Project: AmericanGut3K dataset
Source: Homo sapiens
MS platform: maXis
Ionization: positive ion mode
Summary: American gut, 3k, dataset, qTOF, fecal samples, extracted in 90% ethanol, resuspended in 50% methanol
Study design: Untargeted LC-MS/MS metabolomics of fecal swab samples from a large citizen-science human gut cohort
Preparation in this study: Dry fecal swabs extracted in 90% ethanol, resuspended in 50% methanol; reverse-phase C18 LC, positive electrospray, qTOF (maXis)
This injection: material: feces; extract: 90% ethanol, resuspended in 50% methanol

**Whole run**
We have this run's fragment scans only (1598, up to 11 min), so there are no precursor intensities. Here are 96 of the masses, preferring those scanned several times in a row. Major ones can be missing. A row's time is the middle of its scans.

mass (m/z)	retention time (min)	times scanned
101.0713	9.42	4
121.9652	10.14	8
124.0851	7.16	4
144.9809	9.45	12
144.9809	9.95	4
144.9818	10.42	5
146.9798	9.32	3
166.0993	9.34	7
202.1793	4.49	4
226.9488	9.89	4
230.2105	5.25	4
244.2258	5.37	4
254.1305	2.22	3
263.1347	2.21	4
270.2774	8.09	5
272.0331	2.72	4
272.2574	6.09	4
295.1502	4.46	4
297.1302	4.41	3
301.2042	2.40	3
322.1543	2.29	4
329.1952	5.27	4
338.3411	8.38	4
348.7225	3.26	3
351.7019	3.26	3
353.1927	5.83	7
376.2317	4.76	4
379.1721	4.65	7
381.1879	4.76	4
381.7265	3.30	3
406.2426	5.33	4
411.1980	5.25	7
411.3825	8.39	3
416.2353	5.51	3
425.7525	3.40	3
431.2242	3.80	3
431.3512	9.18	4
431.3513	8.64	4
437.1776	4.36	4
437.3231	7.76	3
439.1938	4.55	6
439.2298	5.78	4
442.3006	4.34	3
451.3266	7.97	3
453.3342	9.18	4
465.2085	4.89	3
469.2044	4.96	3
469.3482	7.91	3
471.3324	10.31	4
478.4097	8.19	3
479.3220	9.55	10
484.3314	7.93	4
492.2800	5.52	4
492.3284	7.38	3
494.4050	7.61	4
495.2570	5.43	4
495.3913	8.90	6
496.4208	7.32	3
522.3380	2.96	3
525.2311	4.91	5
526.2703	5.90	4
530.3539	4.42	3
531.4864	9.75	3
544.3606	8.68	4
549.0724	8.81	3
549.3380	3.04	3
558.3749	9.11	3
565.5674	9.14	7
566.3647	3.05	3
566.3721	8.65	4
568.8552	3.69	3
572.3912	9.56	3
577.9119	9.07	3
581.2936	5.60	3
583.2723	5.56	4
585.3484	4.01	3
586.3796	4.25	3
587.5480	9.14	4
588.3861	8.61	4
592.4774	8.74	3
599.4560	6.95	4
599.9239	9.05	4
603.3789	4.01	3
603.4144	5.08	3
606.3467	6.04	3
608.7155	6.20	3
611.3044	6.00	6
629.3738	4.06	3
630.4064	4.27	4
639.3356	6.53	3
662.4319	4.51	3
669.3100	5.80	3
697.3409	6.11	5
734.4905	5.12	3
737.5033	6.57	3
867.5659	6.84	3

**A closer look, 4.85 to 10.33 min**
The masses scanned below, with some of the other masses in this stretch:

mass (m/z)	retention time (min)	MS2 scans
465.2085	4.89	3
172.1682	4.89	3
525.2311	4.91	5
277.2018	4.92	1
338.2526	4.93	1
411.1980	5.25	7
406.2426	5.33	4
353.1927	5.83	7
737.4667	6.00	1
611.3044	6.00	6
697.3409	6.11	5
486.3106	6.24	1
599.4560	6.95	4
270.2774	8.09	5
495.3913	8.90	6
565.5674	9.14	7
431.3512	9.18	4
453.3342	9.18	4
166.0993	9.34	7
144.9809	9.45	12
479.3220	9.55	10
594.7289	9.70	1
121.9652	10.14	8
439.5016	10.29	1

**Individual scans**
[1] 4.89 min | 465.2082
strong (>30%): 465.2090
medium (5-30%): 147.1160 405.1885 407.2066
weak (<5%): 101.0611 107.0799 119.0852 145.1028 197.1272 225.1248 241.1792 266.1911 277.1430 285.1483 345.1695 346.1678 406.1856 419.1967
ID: Ion formula probably C22H34NaO9+. This scan alone may not settle the call.
Peaks:
  m/z 119.0852 C9H11+
  m/z 147.1160 C11H15+
  m/z 225.1248 C14H18NaO+
  m/z 241.1792 C14H25O3+
  m/z 277.1430 C16H21O4+
  m/z 345.1695 C20H25O5+
  m/z 405.1885 C20H30NaO7+ (loss of C2H4O2)
  m/z 407.2066 C22H31O7+
  m/z 465.2090 C22H34NaO9+ precursor

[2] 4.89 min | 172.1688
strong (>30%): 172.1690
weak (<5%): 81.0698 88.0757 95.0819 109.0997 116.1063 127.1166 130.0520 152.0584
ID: C10H22NO+; most likely C10H21NO as [M+H]+. No structure assigned.
Peaks:
  m/z 81.0698 C6H9+
  m/z 88.0757 C4H10NO+ (loss of C6H12)
  m/z 116.1063 C6H14NO+ (loss of C4H8)
  m/z 172.1690 C10H22NO+ precursor
Structure candidates for C10H21NO [M+H]+, most likely first:
  Decanamide, CCCCCCCCCC(N)=O: 0.19
  none of these: 0.81

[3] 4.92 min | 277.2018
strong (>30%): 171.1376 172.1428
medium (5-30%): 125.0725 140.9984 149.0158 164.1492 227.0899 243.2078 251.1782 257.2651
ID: Ion formula probably C14H29O5+. This scan alone may not settle the call.
Peaks:
  m/z 171.1376 C10H19O2+

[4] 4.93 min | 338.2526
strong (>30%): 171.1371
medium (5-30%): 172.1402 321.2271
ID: [M+NH4]+ of C16H32O6, probably 2-[2-[2-(2-hydroxyethoxy)ethoxy]ethoxy]ethyl octanoate, CCCCCCCC(=O)OCCOCCOCCOCCO.
Peaks:
  m/z 171.1371 C10H19O2+
  m/z 321.2271 C16H33O6+ (loss of NH3)
Structure candidates for C16H32O6 [M+NH4]+, most likely first:
  2-[2-[2-(2-hydroxyethoxy)ethoxy]ethoxy]ethyl octanoate, CCCCCCCC(=O)OCCOCCOCCOCCO: 0.70
  CCCCC(CC)C(=O)OCCOCCOCCOCCO: 0.04
  none of these: 0.26

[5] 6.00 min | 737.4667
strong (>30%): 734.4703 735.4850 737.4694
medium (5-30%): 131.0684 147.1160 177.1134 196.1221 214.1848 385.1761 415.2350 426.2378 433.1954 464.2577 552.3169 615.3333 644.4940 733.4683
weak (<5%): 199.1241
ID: Small ions: 147.1160 C11H15+.

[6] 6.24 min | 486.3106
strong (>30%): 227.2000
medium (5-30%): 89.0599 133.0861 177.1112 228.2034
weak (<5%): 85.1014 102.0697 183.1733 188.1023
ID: Small ions: 133.0861 C6H13O3+, 89.0599 C4H9O2+.

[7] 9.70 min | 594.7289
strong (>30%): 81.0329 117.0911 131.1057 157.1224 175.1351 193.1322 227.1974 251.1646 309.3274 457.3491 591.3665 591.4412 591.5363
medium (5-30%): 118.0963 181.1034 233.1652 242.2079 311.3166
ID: Small ions: 157.1224 C9H17O2+, 117.0911 C6H13O2+.

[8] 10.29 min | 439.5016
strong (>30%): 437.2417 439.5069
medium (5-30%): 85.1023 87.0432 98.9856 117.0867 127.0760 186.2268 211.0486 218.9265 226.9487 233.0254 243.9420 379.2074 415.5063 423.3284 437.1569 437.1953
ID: Small ions: 127.0760 C7H11O2+, 87.0432 C4H7O2+.

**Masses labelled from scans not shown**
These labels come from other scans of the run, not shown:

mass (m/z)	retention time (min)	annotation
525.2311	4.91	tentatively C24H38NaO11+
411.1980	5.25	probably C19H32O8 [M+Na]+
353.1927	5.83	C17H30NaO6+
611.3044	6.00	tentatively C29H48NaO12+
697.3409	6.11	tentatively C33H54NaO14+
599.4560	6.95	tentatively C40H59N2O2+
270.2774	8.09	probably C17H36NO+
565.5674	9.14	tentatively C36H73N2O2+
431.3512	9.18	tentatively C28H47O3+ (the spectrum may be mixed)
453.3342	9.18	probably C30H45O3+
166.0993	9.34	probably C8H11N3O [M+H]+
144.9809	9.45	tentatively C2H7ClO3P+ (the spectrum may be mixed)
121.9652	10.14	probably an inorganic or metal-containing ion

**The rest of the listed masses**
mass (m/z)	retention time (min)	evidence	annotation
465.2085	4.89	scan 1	tentatively C22H34NaO9+
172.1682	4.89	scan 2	probably C10H21NO [M+H]+
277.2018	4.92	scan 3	tentatively C14H29O5+
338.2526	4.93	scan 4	likely 2-[2-[2-(2-hydroxyethoxy)ethoxy]ethoxy]ethyl octanoate, C16H32O6 [M+NH4]+, usually a lab contaminant
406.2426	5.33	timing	probably [M+NH4]+ of the molecule that gives 411.1980 (C19H32O8)
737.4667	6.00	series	probably an ethoxylated polymer, in a series 44.026 Da apart in neutral mass
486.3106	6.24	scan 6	not assigned
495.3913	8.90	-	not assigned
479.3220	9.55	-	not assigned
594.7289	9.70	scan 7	not assigned
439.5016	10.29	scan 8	not assigned

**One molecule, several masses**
- At 5.25 min, 2 masses probably come from one molecule, C19H32O8: 411.1980 [M+Na]+ and 406.2426 [M+NH4]+.